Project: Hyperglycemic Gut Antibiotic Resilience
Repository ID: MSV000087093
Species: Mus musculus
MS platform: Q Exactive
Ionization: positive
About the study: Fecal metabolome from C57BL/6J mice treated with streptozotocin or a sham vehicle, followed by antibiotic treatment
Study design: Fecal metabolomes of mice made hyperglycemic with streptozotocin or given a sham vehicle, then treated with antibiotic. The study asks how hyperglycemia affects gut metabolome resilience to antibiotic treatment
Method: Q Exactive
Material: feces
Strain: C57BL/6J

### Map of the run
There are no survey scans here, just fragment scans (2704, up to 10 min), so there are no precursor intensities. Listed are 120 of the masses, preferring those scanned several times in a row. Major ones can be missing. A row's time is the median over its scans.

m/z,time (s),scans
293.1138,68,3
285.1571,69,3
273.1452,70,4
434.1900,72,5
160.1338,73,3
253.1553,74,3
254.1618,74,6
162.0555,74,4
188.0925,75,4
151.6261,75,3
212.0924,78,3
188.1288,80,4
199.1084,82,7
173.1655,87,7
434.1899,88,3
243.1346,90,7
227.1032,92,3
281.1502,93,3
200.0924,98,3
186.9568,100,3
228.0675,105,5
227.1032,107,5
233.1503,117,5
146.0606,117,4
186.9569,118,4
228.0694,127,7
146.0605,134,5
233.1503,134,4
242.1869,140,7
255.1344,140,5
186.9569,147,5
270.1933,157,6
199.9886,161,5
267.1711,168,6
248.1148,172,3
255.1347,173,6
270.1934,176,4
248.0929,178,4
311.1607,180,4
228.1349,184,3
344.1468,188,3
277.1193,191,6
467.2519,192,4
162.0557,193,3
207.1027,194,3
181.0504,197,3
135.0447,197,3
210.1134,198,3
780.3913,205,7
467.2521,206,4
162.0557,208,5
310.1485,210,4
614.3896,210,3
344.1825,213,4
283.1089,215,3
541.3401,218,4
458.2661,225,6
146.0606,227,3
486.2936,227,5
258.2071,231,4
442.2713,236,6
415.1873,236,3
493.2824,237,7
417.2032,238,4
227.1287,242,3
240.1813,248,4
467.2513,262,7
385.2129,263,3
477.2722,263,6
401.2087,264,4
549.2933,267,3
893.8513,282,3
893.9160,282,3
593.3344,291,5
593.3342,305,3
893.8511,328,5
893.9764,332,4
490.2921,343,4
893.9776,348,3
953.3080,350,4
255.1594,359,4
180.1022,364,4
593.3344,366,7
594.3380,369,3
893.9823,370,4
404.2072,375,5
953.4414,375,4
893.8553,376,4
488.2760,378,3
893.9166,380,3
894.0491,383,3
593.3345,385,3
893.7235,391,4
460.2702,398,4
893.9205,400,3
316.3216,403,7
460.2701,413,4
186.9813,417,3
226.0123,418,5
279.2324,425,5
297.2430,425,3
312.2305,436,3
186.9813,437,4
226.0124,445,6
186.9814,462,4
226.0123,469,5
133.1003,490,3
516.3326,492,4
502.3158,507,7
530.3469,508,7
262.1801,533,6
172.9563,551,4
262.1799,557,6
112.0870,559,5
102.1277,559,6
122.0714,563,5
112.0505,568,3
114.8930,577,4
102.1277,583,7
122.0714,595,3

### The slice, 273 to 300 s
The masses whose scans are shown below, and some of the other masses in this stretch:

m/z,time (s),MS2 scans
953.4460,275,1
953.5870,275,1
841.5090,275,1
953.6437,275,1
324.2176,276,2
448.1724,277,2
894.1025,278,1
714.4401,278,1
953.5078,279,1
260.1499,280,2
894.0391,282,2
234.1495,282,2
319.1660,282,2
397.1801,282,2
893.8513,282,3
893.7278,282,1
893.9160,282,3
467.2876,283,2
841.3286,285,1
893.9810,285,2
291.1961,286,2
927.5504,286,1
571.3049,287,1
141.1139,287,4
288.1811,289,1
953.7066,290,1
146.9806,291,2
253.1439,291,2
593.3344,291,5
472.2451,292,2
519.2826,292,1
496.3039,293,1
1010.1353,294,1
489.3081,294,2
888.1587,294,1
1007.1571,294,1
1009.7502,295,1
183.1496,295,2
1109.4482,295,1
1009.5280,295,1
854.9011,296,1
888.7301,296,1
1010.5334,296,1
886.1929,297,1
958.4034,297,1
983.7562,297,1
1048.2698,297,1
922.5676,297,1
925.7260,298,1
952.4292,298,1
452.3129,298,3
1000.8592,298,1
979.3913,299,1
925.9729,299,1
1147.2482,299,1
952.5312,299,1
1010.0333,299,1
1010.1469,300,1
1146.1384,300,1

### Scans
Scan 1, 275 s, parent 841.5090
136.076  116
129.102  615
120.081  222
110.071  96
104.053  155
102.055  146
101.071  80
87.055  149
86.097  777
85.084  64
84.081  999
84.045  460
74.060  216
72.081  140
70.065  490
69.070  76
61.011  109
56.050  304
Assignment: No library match. No formula scored well. Small ions: 136.076 C8H10NO+, 129.102 C6H13N2O+, 120.081 C8H10N+, 110.071 C5H8N3+, 102.055 C4H8NO2+, 101.071 C4H9N2O+, 87.055 C3H7N2O+, 86.097 C5H12N+, 84.081 C5H10N+, 84.045 C4H6NO+, 74.060 C3H8NO+, 72.081 C4H10N+, 70.065 C4H8N+, 69.070 C5H9+, 56.050 C3H6N+. Often a marker: 120.081 (phenylalanine immonium), 86.097 (leucine or isoleucine immonium), 84.081 (lysine or pipecolate immonium); isomers are possible.

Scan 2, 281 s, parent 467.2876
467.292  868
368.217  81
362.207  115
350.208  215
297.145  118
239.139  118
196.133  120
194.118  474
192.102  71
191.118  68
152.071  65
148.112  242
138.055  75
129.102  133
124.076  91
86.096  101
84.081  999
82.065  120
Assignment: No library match. Formula candidates: C23H39N4O6+ 0.32. Small ions: 152.071 C8H10NO2+, 148.112 C10H14N+, 138.055 C7H8NO2+, 124.076 C7H10NO+, 86.096 C5H12N+, 84.081 C5H10N+, 82.065 C5H8N+. Often a marker: 84.081 (lysine or pipecolate immonium); isomers are possible.

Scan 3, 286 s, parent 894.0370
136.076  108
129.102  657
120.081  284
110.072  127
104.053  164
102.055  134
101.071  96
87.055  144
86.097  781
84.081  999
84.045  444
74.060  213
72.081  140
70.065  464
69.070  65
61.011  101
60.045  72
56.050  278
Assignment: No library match. No formula scored well. Small ions: 136.076 C8H10NO+, 129.102 C6H13N2O+, 120.081 C8H10N+, 110.072 C5H8N3+, 102.055 C4H8NO2+, 101.071 C4H9N2O+, 87.055 C3H7N2O+, 86.097 C5H12N+, 84.081 C5H10N+, 84.045 C4H6NO+, 74.060 C3H8NO+, 72.081 C4H10N+, 70.065 C4H8N+, 69.070 C5H9+, 60.045 C2H6NO+, 56.050 C3H6N+. Often a marker: 120.081 (phenylalanine immonium), 86.097 (leucine or isoleucine immonium), 84.081 (lysine or pipecolate immonium); isomers are possible.

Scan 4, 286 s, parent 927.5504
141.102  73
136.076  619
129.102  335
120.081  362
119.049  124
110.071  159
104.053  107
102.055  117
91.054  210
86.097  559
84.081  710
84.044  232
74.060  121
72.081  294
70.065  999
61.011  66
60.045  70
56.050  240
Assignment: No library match. No formula scored well. Small ions: 141.102 C7H13N2O+, 136.076 C8H10NO+, 129.102 C6H13N2O+, 120.081 C8H10N+, 110.071 C5H8N3+, 102.055 C4H8NO2+, 91.054 C7H7+, 86.097 C5H12N+, 84.081 C5H10N+, 84.044 C4H6NO+, 74.060 C3H8NO+, 72.081 C4H10N+, 70.065 C4H8N+, 60.045 C2H6NO+, 56.050 C3H6N+. Often a marker: 136.076 (tyrosine immonium), 120.081 (phenylalanine immonium), 110.071 (histidine immonium); isomers are possible.

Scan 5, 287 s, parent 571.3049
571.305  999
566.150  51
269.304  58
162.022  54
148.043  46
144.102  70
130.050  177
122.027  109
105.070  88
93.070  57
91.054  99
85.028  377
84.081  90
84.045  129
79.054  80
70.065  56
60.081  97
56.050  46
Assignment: Best ion formula, uncertain: C26H48N2NaO8S+. This ion alone may not settle the call. (p = 0.75).
Peak formulas, by exact mass:
  56.050: C3H6N+
  60.081: C3H10N+
  70.065: C4H8N+
  79.054: C6H7+
  84.045: C4H6NO+
  84.081: C5H10N+
  85.028: C4H5O2+
  91.054: C7H7+
  93.070: C7H9+
  105.070: C8H9+
  122.027: C3H8NO2S+
  130.050: C5H8NO3+
  144.102: C7H14NO2+
  148.043: C5H10NO2S+
  162.022: C5H8NO3S+
  571.305: precursor

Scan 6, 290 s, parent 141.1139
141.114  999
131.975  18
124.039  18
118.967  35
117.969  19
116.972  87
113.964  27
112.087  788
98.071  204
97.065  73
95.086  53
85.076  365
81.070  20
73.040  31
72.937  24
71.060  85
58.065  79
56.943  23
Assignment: [M+H]+ of C6H12N4, probably Methenamine, C1N2CN3CN1CN(C2)C3. (p = 0.87). Class: Diazinanes.
Peak formulas, by exact mass:
  58.065: C3H8N+ loss of C3H5N3
  71.060: C3H7N2+ loss of C3H6N2
  85.076: C4H9N2+ loss of C2H4N2
  98.071: C4H8N3+ loss of C2H5N
  112.087: C5H10N3+ loss of CH3N
  141.114: precursor
Chance of each structure for C6H12N4 [M+H]+:
  Methenamine, C1N2CN3CN1CN(C2)C3, p=87%
  not listed, p=13%

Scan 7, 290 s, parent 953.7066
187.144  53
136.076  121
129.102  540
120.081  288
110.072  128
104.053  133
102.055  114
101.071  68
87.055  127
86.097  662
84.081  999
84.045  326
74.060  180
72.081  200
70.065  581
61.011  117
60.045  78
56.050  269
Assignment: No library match. No formula scored well. Small ions: 136.076 C8H10NO+, 129.102 C6H13N2O+, 120.081 C8H10N+, 110.072 C5H8N3+, 102.055 C4H8NO2+, 101.071 C4H9N2O+, 87.055 C3H7N2O+, 86.097 C5H12N+, 84.081 C5H10N+, 84.045 C4H6NO+, 74.060 C3H8NO+, 72.081 C4H10N+, 70.065 C4H8N+, 60.045 C2H6NO+, 56.050 C3H6N+. Often a marker: 120.081 (phenylalanine immonium), 86.097 (leucine or isoleucine immonium), 84.081 (lysine or pipecolate immonium); isomers are possible.

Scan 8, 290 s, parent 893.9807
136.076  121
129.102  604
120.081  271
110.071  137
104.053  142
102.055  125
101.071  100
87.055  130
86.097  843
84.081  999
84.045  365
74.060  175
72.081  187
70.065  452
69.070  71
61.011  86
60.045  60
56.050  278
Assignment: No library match. No formula scored well. Small ions: 136.076 C8H10NO+, 129.102 C6H13N2O+, 120.081 C8H10N+, 110.071 C5H8N3+, 102.055 C4H8NO2+, 101.071 C4H9N2O+, 87.055 C3H7N2O+, 86.097 C5H12N+, 84.081 C5H10N+, 84.045 C4H6NO+, 74.060 C3H8NO+, 72.081 C4H10N+, 70.065 C4H8N+, 69.070 C5H9+, 60.045 C2H6NO+, 56.050 C3H6N+. Often a marker: 120.081 (phenylalanine immonium), 86.097 (leucine or isoleucine immonium), 84.081 (lysine or pipecolate immonium); isomers are possible.

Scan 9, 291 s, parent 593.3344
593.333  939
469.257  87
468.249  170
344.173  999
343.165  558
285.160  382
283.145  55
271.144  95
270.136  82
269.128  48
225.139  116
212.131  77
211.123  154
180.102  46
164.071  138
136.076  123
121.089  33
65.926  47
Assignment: C33H45N4O6+; most likely C33H44N4O6 as [M+H]+. No structure assigned. (p = 0.74). Class: Tetrapyrroles and derivatives.
Peak formulas, by exact mass:
  136.076: C8H10NO+
  164.071: C9H10NO2+
  180.102: C10H14NO2+
  211.123: C14H15N2+
  225.139: C15H17N2+
  269.128: C16H17N2O2+
  271.144: C16H19N2O2+
  283.145: C17H19N2O2+
  285.160: C17H21N2O2+
  343.165: C19H23N2O4+
  344.173: C19H24N2O4+•
  468.249: C26H34N3O5+
  593.333: precursor
Chance of each structure for C33H44N4O6 [M+H]+:
  CCC1=C(C)C(CC2=NC(=Cc3[nH]c(CC4NC(=O)C(C)C4CC)c(C)c3CCC(=O)O)C(CCC(=O)O)=C2C)NC1=O (in silico), p=17%
  not listed, p=83%

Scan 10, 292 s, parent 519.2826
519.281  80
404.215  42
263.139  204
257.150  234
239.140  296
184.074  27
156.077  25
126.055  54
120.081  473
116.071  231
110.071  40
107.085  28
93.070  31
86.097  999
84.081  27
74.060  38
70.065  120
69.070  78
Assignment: C26H39N4O7+; most likely C26H38N4O7 as [M+H]+. No structure assigned. (p = 0.80). Class: Carboxylic acids and derivatives.
Peak formulas, by exact mass:
  69.070: C5H9+
  70.065: C4H8N+
  86.097: C5H12N+
  116.071: C5H10NO2+
  120.081: C8H10N+
  126.055: C6H8NO2+
  239.140: C12H19N2O3+
  257.150: C12H21N2O4+
  263.139: C14H19N2O3+
  519.281: precursor
Chance of each structure for C26H38N4O7 [M+H]+:
  CCC(C)C(NC(=O)C(NC(C)=O)C(C)O)C(=O)NC(Cc1ccccc1)C(=O)N1CCCC1C(=O)O (in silico), p=12%
  not listed, p=88%

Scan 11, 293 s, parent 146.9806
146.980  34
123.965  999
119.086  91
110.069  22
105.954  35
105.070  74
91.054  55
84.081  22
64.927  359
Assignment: Reads as inorganic or metal-containing ion. (p = 0.80)

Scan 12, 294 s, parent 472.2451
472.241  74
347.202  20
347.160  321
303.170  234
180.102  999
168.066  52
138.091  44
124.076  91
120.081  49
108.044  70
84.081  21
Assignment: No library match. Formula candidates: C25H34N3O6+ 0.51. If right, neutral C25H33N3O6, [M+H]+. If C25H34N3O6+: fragments: 347.160 C18H23N2O5+, 303.170 C17H23N2O3+, 180.102 C10H14NO2+, 168.066 C8H10NO3+, 138.091 C8H12NO+, 124.076 C7H10NO+, 120.081 C8H10N+, 108.044 C6H6NO+.

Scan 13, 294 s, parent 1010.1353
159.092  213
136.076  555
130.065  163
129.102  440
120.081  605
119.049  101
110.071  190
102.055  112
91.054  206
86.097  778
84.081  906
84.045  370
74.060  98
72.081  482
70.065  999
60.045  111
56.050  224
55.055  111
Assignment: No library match. No formula scored well. Small ions: 159.092 C10H11N2+, 136.076 C8H10NO+, 130.065 C9H8N+, 129.102 C6H13N2O+, 120.081 C8H10N+, 110.071 C5H8N3+, 102.055 C4H8NO2+, 91.054 C7H7+, 86.097 C5H12N+, 84.081 C5H10N+, 84.045 C4H6NO+, 74.060 C3H8NO+, 72.081 C4H10N+, 70.065 C4H8N+, 60.045 C2H6NO+, 56.050 C3H6N+, 55.055 C4H7+. Often a marker: 159.092 (tryptophan immonium), 136.076 (tyrosine immonium), 130.065 (indole methylene); isomers are possible.

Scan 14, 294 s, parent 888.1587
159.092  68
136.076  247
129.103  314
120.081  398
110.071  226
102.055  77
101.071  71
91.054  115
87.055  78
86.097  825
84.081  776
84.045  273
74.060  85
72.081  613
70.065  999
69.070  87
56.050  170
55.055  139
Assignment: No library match. No formula scored well. Small ions: 159.092 C10H11N2+, 136.076 C8H10NO+, 129.103 C6H13N2O+, 120.081 C8H10N+, 110.071 C5H8N3+, 102.055 C4H8NO2+, 101.071 C4H9N2O+, 91.054 C7H7+, 87.055 C3H7N2O+, 86.097 C5H12N+, 84.081 C5H10N+, 84.045 C4H6NO+, 74.060 C3H8NO+, 72.081 C4H10N+, 70.065 C4H8N+, 69.070 C5H9+, 56.050 C3H6N+, 55.055 C4H7+. Often a marker: 136.076 (tyrosine immonium), 120.081 (phenylalanine immonium), 110.071 (histidine immonium); isomers are possible.

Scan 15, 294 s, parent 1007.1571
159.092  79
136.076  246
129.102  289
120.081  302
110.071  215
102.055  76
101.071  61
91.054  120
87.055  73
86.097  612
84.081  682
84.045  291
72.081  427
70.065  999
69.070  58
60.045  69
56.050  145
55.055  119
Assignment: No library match. No formula scored well. Small ions: 159.092 C10H11N2+, 136.076 C8H10NO+, 129.102 C6H13N2O+, 120.081 C8H10N+, 110.071 C5H8N3+, 102.055 C4H8NO2+, 101.071 C4H9N2O+, 91.054 C7H7+, 87.055 C3H7N2O+, 86.097 C5H12N+, 84.081 C5H10N+, 84.045 C4H6NO+, 72.081 C4H10N+, 70.065 C4H8N+, 69.070 C5H9+, 60.045 C2H6NO+, 56.050 C3H6N+, 55.055 C4H7+. Often a marker: 136.076 (tyrosine immonium), 120.081 (phenylalanine immonium), 110.071 (histidine immonium); isomers are possible.

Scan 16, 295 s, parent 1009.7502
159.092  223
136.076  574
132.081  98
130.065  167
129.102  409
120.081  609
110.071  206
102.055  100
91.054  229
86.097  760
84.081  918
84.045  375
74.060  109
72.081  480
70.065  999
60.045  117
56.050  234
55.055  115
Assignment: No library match. No formula scored well. Small ions: 159.092 C10H11N2+, 136.076 C8H10NO+, 132.081 C9H10N+, 130.065 C9H8N+, 129.102 C6H13N2O+, 120.081 C8H10N+, 110.071 C5H8N3+, 102.055 C4H8NO2+, 91.054 C7H7+, 86.097 C5H12N+, 84.081 C5H10N+, 84.045 C4H6NO+, 74.060 C3H8NO+, 72.081 C4H10N+, 70.065 C4H8N+, 60.045 C2H6NO+, 56.050 C3H6N+, 55.055 C4H7+. Often a marker: 159.092 (tryptophan immonium), 136.076 (tyrosine immonium), 130.065 (indole methylene); isomers are possible.

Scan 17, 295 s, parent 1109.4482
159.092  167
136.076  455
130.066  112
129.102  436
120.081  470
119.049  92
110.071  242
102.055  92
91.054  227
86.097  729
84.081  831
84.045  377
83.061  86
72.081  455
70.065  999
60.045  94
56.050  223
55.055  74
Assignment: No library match. No formula scored well. Small ions: 159.092 C10H11N2+, 136.076 C8H10NO+, 130.066 C9H8N+, 129.102 C6H13N2O+, 120.081 C8H10N+, 110.071 C5H8N3+, 102.055 C4H8NO2+, 91.054 C7H7+, 86.097 C5H12N+, 84.081 C5H10N+, 84.045 C4H6NO+, 83.061 C4H7N2+, 72.081 C4H10N+, 70.065 C4H8N+, 60.045 C2H6NO+, 56.050 C3H6N+, 55.055 C4H7+. Often a marker: 159.092 (tryptophan immonium), 136.076 (tyrosine immonium), 120.081 (phenylalanine immonium); isomers are possible.

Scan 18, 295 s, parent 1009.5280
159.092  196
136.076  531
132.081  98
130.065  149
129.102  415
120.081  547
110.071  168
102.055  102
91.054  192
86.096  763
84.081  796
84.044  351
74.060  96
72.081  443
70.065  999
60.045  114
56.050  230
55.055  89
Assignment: C50H73N8O14+; most likely C25H36N4O7 as [2M+H]+. No structure assigned. This ion alone may not settle the call. (p = 0.75).
Peak formulas, by exact mass:
  55.055: C4H7+
  56.050: C3H6N+
  60.045: C2H6NO+
  70.065: C4H8N+
  72.081: C4H10N+
  74.060: C3H8NO+
  84.044: C4H6NO+
  84.081: C5H10N+
  86.096: C5H12N+
  91.054: C7H7+
  102.055: C4H8NO2+
  110.071: C5H8N3+
  120.081: C8H10N+
  129.102: C6H13N2O+
  130.065: C9H8N+
  132.081: C9H10N+
  136.076: C8H10NO+
  159.092: C10H11N2+

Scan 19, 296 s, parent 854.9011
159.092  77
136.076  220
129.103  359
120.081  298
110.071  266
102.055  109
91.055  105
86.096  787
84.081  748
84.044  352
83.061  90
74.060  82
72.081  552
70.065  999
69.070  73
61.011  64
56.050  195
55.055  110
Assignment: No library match. No formula scored well. Small ions: 159.092 C10H11N2+, 136.076 C8H10NO+, 129.103 C6H13N2O+, 120.081 C8H10N+, 110.071 C5H8N3+, 102.055 C4H8NO2+, 91.055 C7H7+, 86.096 C5H12N+, 84.081 C5H10N+, 84.044 C4H6NO+, 83.061 C4H7N2+, 74.060 C3H8NO+, 72.081 C4H10N+, 70.065 C4H8N+, 69.070 C5H9+, 56.050 C3H6N+, 55.055 C4H7+. Often a marker: 136.076 (tyrosine immonium), 120.081 (phenylalanine immonium), 110.071 (histidine immonium); isomers are possible.

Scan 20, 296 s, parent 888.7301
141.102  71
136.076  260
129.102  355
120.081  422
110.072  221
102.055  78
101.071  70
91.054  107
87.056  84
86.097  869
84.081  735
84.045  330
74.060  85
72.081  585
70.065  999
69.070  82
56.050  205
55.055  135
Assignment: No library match. No formula scored well. Small ions: 141.102 C7H13N2O+, 136.076 C8H10NO+, 129.102 C6H13N2O+, 120.081 C8H10N+, 110.072 C5H8N3+, 102.055 C4H8NO2+, 101.071 C4H9N2O+, 91.054 C7H7+, 87.056 C3H7N2O+, 86.097 C5H12N+, 84.081 C5H10N+, 84.045 C4H6NO+, 74.060 C3H8NO+, 72.081 C4H10N+, 70.065 C4H8N+, 69.070 C5H9+, 56.050 C3H6N+, 55.055 C4H7+. Often a marker: 136.076 (tyrosine immonium), 120.081 (phenylalanine immonium), 110.072 (histidine immonium); isomers are possible.

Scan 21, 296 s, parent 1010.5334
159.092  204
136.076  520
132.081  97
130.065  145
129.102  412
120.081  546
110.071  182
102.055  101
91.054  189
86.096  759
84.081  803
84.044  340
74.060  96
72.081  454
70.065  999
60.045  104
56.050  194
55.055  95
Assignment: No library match. No formula scored well. Small ions: 159.092 C10H11N2+, 136.076 C8H10NO+, 132.081 C9H10N+, 130.065 C9H8N+, 129.102 C6H13N2O+, 120.081 C8H10N+, 110.071 C5H8N3+, 102.055 C4H8NO2+, 91.054 C7H7+, 86.096 C5H12N+, 84.081 C5H10N+, 84.044 C4H6NO+, 74.060 C3H8NO+, 72.081 C4H10N+, 70.065 C4H8N+, 60.045 C2H6NO+, 56.050 C3H6N+, 55.055 C4H7+. Often a marker: 159.092 (tryptophan immonium), 136.076 (tyrosine immonium), 120.081 (phenylalanine immonium); isomers are possible.

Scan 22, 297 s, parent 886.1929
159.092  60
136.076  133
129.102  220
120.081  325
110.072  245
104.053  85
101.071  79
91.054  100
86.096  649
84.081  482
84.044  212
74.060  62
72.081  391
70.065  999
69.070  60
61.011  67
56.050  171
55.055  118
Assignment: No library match. No formula scored well. Small ions: 159.092 C10H11N2+, 136.076 C8H10NO+, 129.102 C6H13N2O+, 120.081 C8H10N+, 101.071 C4H9N2O+, 91.054 C7H7+, 86.096 C5H12N+, 84.081 C5H10N+, 84.044 C4H6NO+, 74.060 C3H8NO+, 72.081 C4H10N+, 70.065 C4H8N+, 69.070 C5H9+, 56.050 C3H6N+, 55.055 C4H7+. Often a marker: 120.081 (phenylalanine immonium), 86.096 (leucine or isoleucine immonium), 84.081 (lysine or pipecolate immonium); isomers are possible.

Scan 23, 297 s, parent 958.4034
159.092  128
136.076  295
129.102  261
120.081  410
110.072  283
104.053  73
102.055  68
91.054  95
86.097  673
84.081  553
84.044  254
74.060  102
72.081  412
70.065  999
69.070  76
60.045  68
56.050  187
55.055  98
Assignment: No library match. No formula scored well. Small ions: 159.092 C10H11N2+, 136.076 C8H10NO+, 129.102 C6H13N2O+, 120.081 C8H10N+, 110.072 C5H8N3+, 102.055 C4H8NO2+, 91.054 C7H7+, 86.097 C5H12N+, 84.081 C5H10N+, 84.044 C4H6NO+, 74.060 C3H8NO+, 72.081 C4H10N+, 70.065 C4H8N+, 69.070 C5H9+, 60.045 C2H6NO+, 56.050 C3H6N+, 55.055 C4H7+. Often a marker: 136.076 (tyrosine immonium), 120.081 (phenylalanine immonium), 110.072 (histidine immonium); isomers are possible.

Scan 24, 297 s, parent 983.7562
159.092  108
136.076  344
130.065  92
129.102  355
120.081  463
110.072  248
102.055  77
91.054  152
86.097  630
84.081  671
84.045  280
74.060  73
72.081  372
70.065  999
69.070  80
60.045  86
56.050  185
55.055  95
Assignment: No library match. No formula scored well. Small ions: 159.092 C10H11N2+, 136.076 C8H10NO+, 130.065 C9H8N+, 129.102 C6H13N2O+, 120.081 C8H10N+, 110.072 C5H8N3+, 102.055 C4H8NO2+, 91.054 C7H7+, 86.097 C5H12N+, 84.081 C5H10N+, 84.045 C4H6NO+, 74.060 C3H8NO+, 72.081 C4H10N+, 70.065 C4H8N+, 69.070 C5H9+, 60.045 C2H6NO+, 56.050 C3H6N+, 55.055 C4H7+. Often a marker: 136.076 (tyrosine immonium), 120.081 (phenylalanine immonium), 110.072 (histidine immonium); isomers are possible.

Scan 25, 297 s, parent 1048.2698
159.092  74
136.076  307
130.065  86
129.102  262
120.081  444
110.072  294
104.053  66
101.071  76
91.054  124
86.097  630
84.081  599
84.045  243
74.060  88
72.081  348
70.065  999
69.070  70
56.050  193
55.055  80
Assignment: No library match. No formula scored well. Small ions: 159.092 C10H11N2+, 136.076 C8H10NO+, 130.065 C9H8N+, 129.102 C6H13N2O+, 120.081 C8H10N+, 110.072 C5H8N3+, 101.071 C4H9N2O+, 91.054 C7H7+, 86.097 C5H12N+, 84.081 C5H10N+, 84.045 C4H6NO+, 74.060 C3H8NO+, 72.081 C4H10N+, 70.065 C4H8N+, 69.070 C5H9+, 56.050 C3H6N+, 55.055 C4H7+. Often a marker: 136.076 (tyrosine immonium), 120.081 (phenylalanine immonium), 110.072 (histidine immonium); isomers are possible.

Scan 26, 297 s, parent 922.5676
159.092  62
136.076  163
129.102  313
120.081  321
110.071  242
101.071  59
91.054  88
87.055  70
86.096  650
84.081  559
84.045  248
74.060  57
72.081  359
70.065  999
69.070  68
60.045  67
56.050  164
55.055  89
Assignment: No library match. No formula scored well. Small ions: 159.092 C10H11N2+, 136.076 C8H10NO+, 129.102 C6H13N2O+, 120.081 C8H10N+, 110.071 C5H8N3+, 101.071 C4H9N2O+, 91.054 C7H7+, 87.055 C3H7N2O+, 86.096 C5H12N+, 84.081 C5H10N+, 84.045 C4H6NO+, 74.060 C3H8NO+, 72.081 C4H10N+, 70.065 C4H8N+, 69.070 C5H9+, 60.045 C2H6NO+, 56.050 C3H6N+, 55.055 C4H7+. Often a marker: 136.076 (tyrosine immonium), 120.081 (phenylalanine immonium), 110.071 (histidine immonium); isomers are possible.

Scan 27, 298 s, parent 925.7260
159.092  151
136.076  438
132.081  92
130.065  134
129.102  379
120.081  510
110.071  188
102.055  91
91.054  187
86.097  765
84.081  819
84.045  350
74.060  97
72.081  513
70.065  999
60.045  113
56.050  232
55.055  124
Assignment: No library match. No formula scored well. Small ions: 159.092 C10H11N2+, 136.076 C8H10NO+, 132.081 C9H10N+, 130.065 C9H8N+, 129.102 C6H13N2O+, 120.081 C8H10N+, 110.071 C5H8N3+, 102.055 C4H8NO2+, 91.054 C7H7+, 86.097 C5H12N+, 84.081 C5H10N+, 84.045 C4H6NO+, 74.060 C3H8NO+, 72.081 C4H10N+, 70.065 C4H8N+, 60.045 C2H6NO+, 56.050 C3H6N+, 55.055 C4H7+. Often a marker: 159.092 (tryptophan immonium), 136.076 (tyrosine immonium), 120.081 (phenylalanine immonium); isomers are possible.

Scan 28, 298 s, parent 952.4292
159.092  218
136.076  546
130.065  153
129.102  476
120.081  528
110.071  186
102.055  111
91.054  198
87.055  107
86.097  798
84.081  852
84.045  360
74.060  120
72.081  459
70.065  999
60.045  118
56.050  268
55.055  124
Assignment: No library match. No formula scored well. Small ions: 159.092 C10H11N2+, 136.076 C8H10NO+, 130.065 C9H8N+, 129.102 C6H13N2O+, 120.081 C8H10N+, 110.071 C5H8N3+, 102.055 C4H8NO2+, 91.054 C7H7+, 87.055 C3H7N2O+, 86.097 C5H12N+, 84.081 C5H10N+, 84.045 C4H6NO+, 74.060 C3H8NO+, 72.081 C4H10N+, 70.065 C4H8N+, 60.045 C2H6NO+, 56.050 C3H6N+, 55.055 C4H7+. Often a marker: 159.092 (tryptophan immonium), 136.076 (tyrosine immonium), 130.065 (indole methylene); isomers are possible.

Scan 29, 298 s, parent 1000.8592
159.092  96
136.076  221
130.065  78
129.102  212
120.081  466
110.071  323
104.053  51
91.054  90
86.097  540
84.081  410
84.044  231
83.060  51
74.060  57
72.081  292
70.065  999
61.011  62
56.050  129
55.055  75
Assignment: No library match. No formula scored well. Small ions: 159.092 C10H11N2+, 136.076 C8H10NO+, 130.065 C9H8N+, 129.102 C6H13N2O+, 120.081 C8H10N+, 110.071 C5H8N3+, 91.054 C7H7+, 86.097 C5H12N+, 84.081 C5H10N+, 84.044 C4H6NO+, 83.060 C4H7N2+, 74.060 C3H8NO+, 72.081 C4H10N+, 70.065 C4H8N+, 56.050 C3H6N+, 55.055 C4H7+. Often a marker: 136.076 (tyrosine immonium), 120.081 (phenylalanine immonium), 110.071 (histidine immonium); isomers are possible.

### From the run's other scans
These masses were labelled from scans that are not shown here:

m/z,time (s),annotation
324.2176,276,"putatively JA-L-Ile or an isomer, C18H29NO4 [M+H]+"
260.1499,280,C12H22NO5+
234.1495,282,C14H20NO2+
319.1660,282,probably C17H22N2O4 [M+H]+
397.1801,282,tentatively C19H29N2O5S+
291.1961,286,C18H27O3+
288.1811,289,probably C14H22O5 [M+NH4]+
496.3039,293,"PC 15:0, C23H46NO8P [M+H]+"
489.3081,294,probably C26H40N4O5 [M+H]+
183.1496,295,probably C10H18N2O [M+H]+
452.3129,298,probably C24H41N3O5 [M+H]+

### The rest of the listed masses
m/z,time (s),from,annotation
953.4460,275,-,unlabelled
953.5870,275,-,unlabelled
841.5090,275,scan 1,unlabelled
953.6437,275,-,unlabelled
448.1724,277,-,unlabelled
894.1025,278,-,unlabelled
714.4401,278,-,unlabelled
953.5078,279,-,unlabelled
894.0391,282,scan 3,unlabelled
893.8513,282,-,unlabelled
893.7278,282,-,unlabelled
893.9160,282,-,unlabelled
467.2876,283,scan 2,unlabelled
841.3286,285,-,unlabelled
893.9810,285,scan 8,unlabelled
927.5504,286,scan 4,unlabelled
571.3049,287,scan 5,tentatively C26H48N2NaO8S+
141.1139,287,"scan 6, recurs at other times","likely Methenamine, C6H12N4 [M+H]+, usually a lab contaminant (perhaps background, or a peak's tail)"
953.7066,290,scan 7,unlabelled
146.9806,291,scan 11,probably an inorganic or metal-containing ion
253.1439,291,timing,probably [M+H-H2O]+ of the molecule that gives 288.1811 (C14H22O5)
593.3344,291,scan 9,probably C33H44N4O6 [M+H]+
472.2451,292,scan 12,unlabelled
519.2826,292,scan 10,probably C26H38N4O7 [M+H]+
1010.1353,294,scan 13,unlabelled
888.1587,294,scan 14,unlabelled
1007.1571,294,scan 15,unlabelled
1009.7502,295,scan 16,unlabelled
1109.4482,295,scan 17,unlabelled
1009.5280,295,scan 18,probably C25H36N4O7 [2M+H]+
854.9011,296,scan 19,unlabelled
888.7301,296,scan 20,unlabelled
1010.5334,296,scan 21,unlabelled
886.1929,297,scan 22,unlabelled
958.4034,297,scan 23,unlabelled
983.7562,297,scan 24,unlabelled
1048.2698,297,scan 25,unlabelled
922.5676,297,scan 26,unlabelled
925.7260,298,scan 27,unlabelled
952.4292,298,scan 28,unlabelled
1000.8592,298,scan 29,unlabelled
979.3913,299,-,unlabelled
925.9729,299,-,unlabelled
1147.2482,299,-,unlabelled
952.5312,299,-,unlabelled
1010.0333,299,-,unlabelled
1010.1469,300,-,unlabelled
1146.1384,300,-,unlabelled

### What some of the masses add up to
- At 289 s, 2 masses probably come from one molecule, C14H22O5: 288.1811 [M+NH4]+ and 253.1439 [M+H-H2O]+.